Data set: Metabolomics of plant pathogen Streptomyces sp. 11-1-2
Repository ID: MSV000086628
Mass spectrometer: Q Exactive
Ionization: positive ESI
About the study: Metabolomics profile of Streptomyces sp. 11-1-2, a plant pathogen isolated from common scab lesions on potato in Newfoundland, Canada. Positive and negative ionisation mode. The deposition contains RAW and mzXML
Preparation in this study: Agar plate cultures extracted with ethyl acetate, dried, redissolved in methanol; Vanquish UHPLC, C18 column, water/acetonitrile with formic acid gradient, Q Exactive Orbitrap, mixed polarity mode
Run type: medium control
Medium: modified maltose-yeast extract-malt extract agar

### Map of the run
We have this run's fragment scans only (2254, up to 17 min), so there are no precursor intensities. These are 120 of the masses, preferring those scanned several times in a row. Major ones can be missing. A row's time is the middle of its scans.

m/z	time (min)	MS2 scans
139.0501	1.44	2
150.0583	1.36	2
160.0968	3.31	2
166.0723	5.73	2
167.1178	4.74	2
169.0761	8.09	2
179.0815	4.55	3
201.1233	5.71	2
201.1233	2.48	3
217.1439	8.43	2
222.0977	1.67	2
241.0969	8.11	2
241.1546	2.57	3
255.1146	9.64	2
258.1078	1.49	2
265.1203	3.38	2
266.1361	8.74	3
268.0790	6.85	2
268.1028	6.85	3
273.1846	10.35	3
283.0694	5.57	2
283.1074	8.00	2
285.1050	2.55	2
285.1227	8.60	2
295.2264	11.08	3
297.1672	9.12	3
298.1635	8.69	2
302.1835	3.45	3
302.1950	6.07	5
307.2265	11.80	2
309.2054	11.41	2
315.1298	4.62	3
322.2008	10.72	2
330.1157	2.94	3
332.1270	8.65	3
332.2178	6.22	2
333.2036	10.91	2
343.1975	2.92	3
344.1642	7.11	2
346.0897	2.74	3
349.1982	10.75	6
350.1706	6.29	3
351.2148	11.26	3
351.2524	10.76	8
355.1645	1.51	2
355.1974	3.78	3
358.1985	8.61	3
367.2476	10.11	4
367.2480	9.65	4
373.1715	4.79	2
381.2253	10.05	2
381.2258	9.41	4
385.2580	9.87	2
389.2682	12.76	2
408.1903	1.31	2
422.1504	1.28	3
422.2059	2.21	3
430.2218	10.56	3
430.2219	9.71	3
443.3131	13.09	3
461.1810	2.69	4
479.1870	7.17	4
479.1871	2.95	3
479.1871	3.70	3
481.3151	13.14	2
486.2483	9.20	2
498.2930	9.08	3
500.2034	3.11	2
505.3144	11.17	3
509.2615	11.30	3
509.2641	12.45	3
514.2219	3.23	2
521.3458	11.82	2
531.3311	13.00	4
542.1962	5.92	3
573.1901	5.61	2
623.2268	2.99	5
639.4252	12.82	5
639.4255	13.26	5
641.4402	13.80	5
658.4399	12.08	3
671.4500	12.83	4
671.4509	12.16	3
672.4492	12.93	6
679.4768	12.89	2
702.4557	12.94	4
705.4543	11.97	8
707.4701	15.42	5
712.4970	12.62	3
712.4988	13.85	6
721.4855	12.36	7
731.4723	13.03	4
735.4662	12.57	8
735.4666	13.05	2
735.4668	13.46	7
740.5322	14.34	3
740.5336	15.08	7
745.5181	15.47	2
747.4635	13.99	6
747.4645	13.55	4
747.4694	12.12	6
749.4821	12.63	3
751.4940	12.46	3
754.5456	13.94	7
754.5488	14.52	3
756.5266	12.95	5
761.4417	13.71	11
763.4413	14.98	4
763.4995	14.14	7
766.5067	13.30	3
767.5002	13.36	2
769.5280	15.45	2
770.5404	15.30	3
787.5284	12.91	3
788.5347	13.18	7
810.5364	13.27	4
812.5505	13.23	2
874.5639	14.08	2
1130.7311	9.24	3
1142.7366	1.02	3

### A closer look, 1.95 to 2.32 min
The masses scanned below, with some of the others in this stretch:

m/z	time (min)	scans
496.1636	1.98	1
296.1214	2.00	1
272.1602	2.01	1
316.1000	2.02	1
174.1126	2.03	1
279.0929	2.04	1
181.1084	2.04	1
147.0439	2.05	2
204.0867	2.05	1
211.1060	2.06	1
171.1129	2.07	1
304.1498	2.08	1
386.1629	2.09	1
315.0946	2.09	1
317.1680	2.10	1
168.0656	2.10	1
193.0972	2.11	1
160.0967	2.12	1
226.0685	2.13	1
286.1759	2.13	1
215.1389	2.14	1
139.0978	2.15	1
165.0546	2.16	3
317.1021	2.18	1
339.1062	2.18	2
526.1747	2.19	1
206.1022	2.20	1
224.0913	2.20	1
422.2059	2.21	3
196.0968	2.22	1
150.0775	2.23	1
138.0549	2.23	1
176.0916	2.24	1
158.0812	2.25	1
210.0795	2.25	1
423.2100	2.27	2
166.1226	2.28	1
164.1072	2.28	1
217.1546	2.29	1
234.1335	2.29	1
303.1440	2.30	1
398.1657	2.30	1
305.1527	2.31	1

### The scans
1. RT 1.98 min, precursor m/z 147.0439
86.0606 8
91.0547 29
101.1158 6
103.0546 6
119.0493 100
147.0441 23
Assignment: The ion is C9H7O2+.
Peaks: 91.0547 C7H7+ (C2O2 lost); 103.0546 C8H7+ (CO2 lost); 119.0493 C8H7O+ (CO lost); 147.0441 C9H7O2+ (precursor)

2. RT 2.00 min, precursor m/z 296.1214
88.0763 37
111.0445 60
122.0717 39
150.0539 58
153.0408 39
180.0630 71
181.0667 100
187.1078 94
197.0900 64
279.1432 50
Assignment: Low-mass fragments fit 122.0717 C6H8N3+, 111.0445 C6H7O2+. Formula: undetermined. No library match.

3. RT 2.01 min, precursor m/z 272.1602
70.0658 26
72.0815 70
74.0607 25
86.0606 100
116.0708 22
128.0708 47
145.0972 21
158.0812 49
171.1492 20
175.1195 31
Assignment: Best ion formula, uncertain: C12H22N3O4+.
Peaks: 70.0658 C4H8N+; 72.0815 C4H10N+; 74.0607 C3H8NO+; 86.0606 C4H8NO+; 116.0708 C5H10NO2+; 128.0708 C6H10NO2+; 145.0972 C6H13N2O2+; 158.0812 C7H12NO3+; 171.1492 C9H19N2O+

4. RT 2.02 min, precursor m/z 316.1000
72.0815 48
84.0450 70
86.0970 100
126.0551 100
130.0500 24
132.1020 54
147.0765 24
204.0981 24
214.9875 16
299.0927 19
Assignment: Best ion formula, uncertain: C11H19NNaO8+. The call may need more than this one scan.
Peaks: 72.0815 C4H10N+; 84.0450 C4H6NO+; 86.0970 C5H12N+; 126.0551 C6H8NO2+; 130.0500 C5H8NO3+; 132.1020 C6H14NO2+
Ranked candidates for C11H19NO8 [M+Na]+: N-Acetylmuramic Acid, CC(=O)NC1C(O)OC(CO)C(O)C1OC(C)C(=O)O, p=32%; none of these, p=68%

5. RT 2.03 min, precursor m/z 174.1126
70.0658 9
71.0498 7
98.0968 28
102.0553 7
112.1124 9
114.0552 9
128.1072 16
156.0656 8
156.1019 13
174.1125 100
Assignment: C8H16NO3+; most likely C8H15NO3 as [M+H]+. No structure assigned.
Peaks: 70.0658 C4H8N+; 71.0498 C4H7O+; 98.0968 C6H12N+ (C2H4O3 lost); 102.0553 C4H8NO2+ (C4H8O lost); 112.1124 C7H14N+ (CH2O3 lost); 114.0552 C5H8NO2+ (C3H8O lost); 128.1072 C7H14NO+ (CH2O2 lost); 156.1019 C8H14NO2+ (H2O lost); 174.1125 C8H16NO3+ (precursor)

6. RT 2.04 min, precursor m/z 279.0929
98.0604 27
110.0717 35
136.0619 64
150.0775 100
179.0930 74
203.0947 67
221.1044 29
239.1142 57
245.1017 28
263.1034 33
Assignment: Low-mass fragments fit 150.0775 C6H8N5+, 110.0717 C5H8N3+, 98.0604 C5H8NO+. Formula: undetermined. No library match.

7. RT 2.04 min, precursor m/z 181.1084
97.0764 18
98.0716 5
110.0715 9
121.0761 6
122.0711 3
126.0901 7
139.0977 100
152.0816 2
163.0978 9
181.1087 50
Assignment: The ion is C8H13N4O+.
Peaks: 97.0764 C5H9N2+ (C3H4N2O lost); 98.0716 C4H8N3+ (C4H5NO lost); 110.0715 C5H8N3+ (C3H5NO lost); 121.0761 C7H9N2+ (CH4N2O lost); 139.0977 C6H11N4+ (C2H2O lost); 163.0978 C8H11N4+ (H2O lost); 181.1087 C8H13N4O+ (precursor)

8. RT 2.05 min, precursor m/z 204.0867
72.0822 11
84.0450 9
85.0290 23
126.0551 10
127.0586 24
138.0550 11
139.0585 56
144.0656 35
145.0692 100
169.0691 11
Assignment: C8H14NO5+; most likely C8H13NO5 as [M+H]+. No structure assigned. Some main peaks are unassigned, so the spectrum may be mixed.

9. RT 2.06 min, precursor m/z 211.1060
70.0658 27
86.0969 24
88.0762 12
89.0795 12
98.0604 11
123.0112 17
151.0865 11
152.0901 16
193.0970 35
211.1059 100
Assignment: Neutral losses: H2O to 193.0970. Low-mass fragments fit 151.0865 C8H11N2O+, 98.0604 C5H8NO+, 88.0762 C4H10NO+, 86.0969 C5H12N+. Formula: undetermined. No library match.

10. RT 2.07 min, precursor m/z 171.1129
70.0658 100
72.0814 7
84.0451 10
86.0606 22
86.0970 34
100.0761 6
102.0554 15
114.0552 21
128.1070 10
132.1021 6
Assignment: The ion is C8H15N2O2+.
Peaks: 70.0658 C4H8N+; 72.0814 C4H10N+ (C4H5NO2 lost); 84.0451 C4H6NO+ (C4H9NO lost); 86.0606 C4H8NO+ (C4H7NO lost); 86.0970 C5H12N+ (C3H3NO2 lost); 100.0761 C5H10NO+ (C3H5NO lost); 102.0554 C4H8NO2+ (C4H7N lost); 114.0552 C5H8NO2+ (C3H7N lost); 128.1070 C7H14NO+ (HNCO lost); 132.1021 C6H14NO2+ (C2HN lost)

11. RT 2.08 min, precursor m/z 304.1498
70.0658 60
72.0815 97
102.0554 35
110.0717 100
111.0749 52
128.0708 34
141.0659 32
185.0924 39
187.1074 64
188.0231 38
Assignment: C12H22N3O6+; most likely C12H21N3O6 as [M+H]+. No structure assigned.
Peaks: 70.0658 C4H8N+; 72.0815 C4H10N+; 102.0554 C4H8NO2+; 110.0717 C5H8N3+; 128.0708 C6H10NO2+; 141.0659 C6H9N2O2+; 185.0924 C8H13N2O3+; 187.1074 C8H15N2O3+

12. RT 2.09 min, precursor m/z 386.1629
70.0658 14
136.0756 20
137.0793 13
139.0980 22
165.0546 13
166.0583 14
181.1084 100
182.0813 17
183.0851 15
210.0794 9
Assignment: Neutral losses: C8H13NO5 to 183.0851. Low-mass fragments fit 139.0980 C6H11N4+, 136.0756 C8H10NO+. Formula: undetermined. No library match.

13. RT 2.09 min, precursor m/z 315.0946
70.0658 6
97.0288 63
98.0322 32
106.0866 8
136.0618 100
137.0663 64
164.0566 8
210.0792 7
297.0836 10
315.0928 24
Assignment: Low-mass fragments fit 164.0566 C6H6N5O+, 136.0618 C5H6N5+, 106.0866 C4H12NO2+, 97.0288 C5H5O2+. Formula: undetermined. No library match.

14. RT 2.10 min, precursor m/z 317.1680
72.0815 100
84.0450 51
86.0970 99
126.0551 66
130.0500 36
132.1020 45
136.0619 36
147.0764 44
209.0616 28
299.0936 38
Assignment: Low-mass fragments fit 147.0764 C5H11N2O3+, 136.0619 C5H6N5+, 132.1020 C6H14NO2+, 86.0970 C5H12N+, 84.0450 C4H6NO+. Formula: undetermined. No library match.

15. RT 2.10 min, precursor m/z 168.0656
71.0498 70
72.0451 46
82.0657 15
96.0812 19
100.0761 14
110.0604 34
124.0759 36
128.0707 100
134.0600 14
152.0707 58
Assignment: The ion is C8H10NO3+.
Peaks: 71.0498 C4H7O+ (C4H3NO2 lost); 72.0451 C3H6NO+ (C5H4O2 lost); 82.0657 C5H8N+ (C3H2O3 lost); 96.0812 C6H10N+ (C2O3 lost); 110.0604 C6H8NO+ (C2H2O2 lost); 124.0759 C7H10NO+ (CO2 lost)

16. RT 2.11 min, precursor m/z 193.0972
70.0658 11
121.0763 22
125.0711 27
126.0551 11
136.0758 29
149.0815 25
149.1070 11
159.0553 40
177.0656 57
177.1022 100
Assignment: C10H13N2O2+; most likely C10H12N2O2 as [M+H]+. No structure assigned.
Peaks: 70.0658 C4H8N+; 121.0763 C7H9N2+ (C3H4O2 lost); 125.0711 C6H9N2O+ (C4H4O lost); 126.0551 C6H8NO2+ (C4H5N lost); 136.0758 C8H10NO+ (C2H3NO lost); 149.1070 C9H13N2+ (CO2 lost); 159.0553 C9H7N2O+; 177.0656 C9H9N2O2+ (CH4 lost)

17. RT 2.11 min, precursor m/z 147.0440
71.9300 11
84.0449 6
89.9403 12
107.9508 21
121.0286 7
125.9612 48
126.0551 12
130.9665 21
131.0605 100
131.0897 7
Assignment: The ion is C9H7O2+. This scan alone may not settle the call. Some main peaks are unassigned, so the spectrum may be mixed.

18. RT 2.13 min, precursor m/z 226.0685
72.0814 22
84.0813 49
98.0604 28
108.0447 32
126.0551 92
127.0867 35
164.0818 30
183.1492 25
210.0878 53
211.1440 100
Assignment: C8H13NNaO5+; most likely C8H13NO5 as [M+Na]+. No structure assigned. This ion alone may not settle the call.
Peaks: 72.0814 C4H10N+; 84.0813 C5H10N+; 98.0604 C5H8NO+; 108.0447 C6H6NO+; 126.0551 C6H8NO2+

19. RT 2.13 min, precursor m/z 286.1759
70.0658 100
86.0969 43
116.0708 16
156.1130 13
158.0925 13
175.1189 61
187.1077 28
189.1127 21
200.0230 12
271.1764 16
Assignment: C13H24N3O4+; most likely C13H23N3O4 as [M+H]+. No structure assigned.
Peaks: 70.0658 C4H8N+; 86.0969 C5H12N+; 116.0708 C5H10NO2+; 156.1130 C7H14N3O+; 158.0925 C6H12N3O2+; 187.1077 C8H15N2O3+ (C5H9NO lost); 189.1127 C9H17O4+ (C4H7N3 lost)

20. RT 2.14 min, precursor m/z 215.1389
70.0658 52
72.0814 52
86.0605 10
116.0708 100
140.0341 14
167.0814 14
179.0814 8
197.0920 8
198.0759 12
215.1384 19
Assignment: C10H19N2O3+; most likely C10H18N2O3 as [M+H]+. No structure assigned. Class: Carboxylic acids and derivatives.
Peaks: 70.0658 C4H8N+; 72.0814 C4H10N+; 86.0605 C4H8NO+; 116.0708 C5H10NO2+ (C5H9NO lost); 167.0814 C8H11N2O2+; 215.1384 C10H19N2O3+ (precursor)

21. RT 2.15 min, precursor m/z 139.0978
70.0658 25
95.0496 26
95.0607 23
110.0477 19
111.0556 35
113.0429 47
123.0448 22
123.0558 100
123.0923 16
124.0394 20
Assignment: Best ion formula, uncertain: C6H11N4+. May be an in-source fragment. Some main peaks are unassigned, so the spectrum may be mixed.

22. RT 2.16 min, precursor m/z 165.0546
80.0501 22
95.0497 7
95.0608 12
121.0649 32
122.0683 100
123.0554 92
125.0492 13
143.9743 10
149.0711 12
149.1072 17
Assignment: Best ion formula, uncertain: C9H9O3+. Some main peaks are unassigned, so the spectrum may be mixed.

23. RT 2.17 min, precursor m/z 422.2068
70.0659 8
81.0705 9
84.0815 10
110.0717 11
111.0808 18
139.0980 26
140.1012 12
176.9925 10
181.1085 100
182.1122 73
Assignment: Low-mass fragments fit 139.0980 C6H11N4+, 111.0808 C7H11O+, 110.0717 C5H8N3+. Formula: undetermined. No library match.

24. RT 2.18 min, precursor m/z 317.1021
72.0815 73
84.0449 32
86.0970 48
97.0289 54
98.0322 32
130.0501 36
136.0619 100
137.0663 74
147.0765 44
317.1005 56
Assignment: Low-mass fragments fit 147.0765 C5H11N2O3+, 136.0619 C5H6N5+, 130.0501 C5H8NO3+, 97.0289 C5H5O2+, 86.0970 C5H12N+, 84.0449 C4H6NO+. Formula: undetermined. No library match.

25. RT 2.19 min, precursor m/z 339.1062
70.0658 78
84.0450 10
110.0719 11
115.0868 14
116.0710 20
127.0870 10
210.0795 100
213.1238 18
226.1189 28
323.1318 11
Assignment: Low-mass fragments fit 127.0870 C6H11N2O+, 116.0710 C5H10NO2+, 115.0868 C5H11N2O+, 110.0719 C5H8N3+, 84.0450 C4H6NO+. Formula: undetermined. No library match.

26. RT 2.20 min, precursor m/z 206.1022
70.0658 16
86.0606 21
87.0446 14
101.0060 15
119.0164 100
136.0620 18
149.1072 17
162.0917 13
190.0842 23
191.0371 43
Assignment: Best ion formula, uncertain: C8H16NO5+. This ion alone may not settle the call. Some main peaks are unassigned, so the spectrum may be mixed.

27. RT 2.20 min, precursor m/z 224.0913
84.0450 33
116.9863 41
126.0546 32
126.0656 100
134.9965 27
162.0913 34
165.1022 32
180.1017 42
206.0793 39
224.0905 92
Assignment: Best ion formula, uncertain: C11H14NO4+.

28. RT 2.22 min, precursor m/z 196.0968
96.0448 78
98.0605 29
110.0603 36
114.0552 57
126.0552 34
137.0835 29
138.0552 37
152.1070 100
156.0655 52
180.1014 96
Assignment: The ion is C10H14NO3+.
Peaks: 96.0448 C5H6NO+; 98.0605 C5H8NO+ (C5H6O2 lost); 110.0603 C6H8NO+ (C4H6O2 lost); 114.0552 C5H8NO2+ (C5H6O lost); 126.0552 C6H8NO2+ (C4H6O lost); 137.0835 C8H11NO+•; 138.0552 C7H8NO2+ (C3H6O lost); 152.1070 C9H14NO+ (CO2 lost); 156.0655 C7H10NO3+ (C3H4 lost)

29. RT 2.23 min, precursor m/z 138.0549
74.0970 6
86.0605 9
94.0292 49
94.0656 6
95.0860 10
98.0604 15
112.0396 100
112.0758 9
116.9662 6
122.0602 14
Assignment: The ion is C7H8NO2+.
Peaks: 94.0292 C5H4NO+ (C2H4O lost); 94.0656 C6H8N+ (CO2 lost); 112.0396 C5H6NO2+ (C2H2 lost)

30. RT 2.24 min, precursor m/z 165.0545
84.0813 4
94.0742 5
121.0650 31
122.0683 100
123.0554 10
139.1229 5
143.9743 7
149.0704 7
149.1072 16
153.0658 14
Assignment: Best ion formula, uncertain: C9H9O3+. Some main peaks are unassigned, so the spectrum may be mixed.

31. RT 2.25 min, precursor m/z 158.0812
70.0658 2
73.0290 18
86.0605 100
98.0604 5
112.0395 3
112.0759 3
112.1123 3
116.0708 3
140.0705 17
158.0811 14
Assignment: The ion is C7H12NO3+.
Peaks: 73.0290 C3H5O2+ (C4H7NO lost); 86.0605 C4H8NO+ (C3H4O2 lost); 98.0604 C5H8NO+ (C2H4O2 lost); 140.0705 C7H10NO2+ (H2O lost); 158.0811 C7H12NO3+ (precursor)

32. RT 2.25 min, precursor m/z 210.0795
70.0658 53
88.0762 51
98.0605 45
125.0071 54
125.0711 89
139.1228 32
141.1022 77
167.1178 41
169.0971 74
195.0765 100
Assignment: Best ion formula, uncertain: C7H16NO4S+. The call may need more than this one scan. Some main peaks are unassigned, so the spectrum may be mixed.

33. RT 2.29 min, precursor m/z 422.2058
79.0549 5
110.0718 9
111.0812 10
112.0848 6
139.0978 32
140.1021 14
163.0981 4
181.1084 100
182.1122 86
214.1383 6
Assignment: Low-mass fragments fit 139.0978 C6H11N4+, 110.0718 C5H8N3+. Formula: undetermined. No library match.

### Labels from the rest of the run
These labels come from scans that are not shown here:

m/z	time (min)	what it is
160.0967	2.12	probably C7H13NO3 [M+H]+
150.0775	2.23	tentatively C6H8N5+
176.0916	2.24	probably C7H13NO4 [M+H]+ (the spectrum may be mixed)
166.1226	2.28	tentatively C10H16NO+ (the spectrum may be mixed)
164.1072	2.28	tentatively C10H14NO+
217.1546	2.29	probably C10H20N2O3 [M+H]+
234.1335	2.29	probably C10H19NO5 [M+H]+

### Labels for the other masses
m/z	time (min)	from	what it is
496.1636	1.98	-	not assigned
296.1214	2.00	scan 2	not assigned
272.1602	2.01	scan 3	tentatively C12H22N3O4+
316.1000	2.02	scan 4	tentatively C11H19NNaO8+
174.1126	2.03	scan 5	probably C8H15NO3 [M+H]+
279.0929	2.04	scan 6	not assigned
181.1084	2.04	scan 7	C8H13N4O+
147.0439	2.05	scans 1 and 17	C9H7O2+
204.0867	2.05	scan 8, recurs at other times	probably C8H13NO5 [M+H]+ (the spectrum may be mixed) (perhaps background, or a peak's tail)
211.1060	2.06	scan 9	not assigned
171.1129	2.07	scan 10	C8H15N2O2+
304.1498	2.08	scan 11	probably C12H21N3O6 [M+H]+
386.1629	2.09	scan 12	not assigned
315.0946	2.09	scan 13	not assigned
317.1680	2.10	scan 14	not assigned
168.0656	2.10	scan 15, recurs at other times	C8H10NO3+ (perhaps background, or a peak's tail)
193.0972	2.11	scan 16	probably C10H12N2O2 [M+H]+
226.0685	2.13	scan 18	probably C8H13NO5 [M+Na]+
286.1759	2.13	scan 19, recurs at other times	probably C13H23N3O4 [M+H]+ (perhaps background, or a peak's tail)
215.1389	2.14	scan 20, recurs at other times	probably C10H18N2O3 [M+H]+ (perhaps background, or a peak's tail)
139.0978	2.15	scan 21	tentatively C6H11N4+ (the spectrum may be mixed)
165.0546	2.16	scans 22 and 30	tentatively C9H9O3+ (the spectrum may be mixed)
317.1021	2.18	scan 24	not assigned
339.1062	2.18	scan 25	not assigned
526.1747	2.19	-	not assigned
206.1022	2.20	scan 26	tentatively C8H16NO5+ (the spectrum may be mixed)
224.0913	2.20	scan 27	tentatively C11H14NO4+
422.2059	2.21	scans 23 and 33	not assigned
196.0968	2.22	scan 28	C10H14NO3+
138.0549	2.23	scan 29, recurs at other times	C7H8NO2+ (perhaps background, or a peak's tail)
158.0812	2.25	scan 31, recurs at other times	C7H12NO3+ (perhaps background, or a peak's tail)
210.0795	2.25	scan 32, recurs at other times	tentatively C7H16NO4S+ (the spectrum may be mixed) (perhaps background, or a peak's tail)
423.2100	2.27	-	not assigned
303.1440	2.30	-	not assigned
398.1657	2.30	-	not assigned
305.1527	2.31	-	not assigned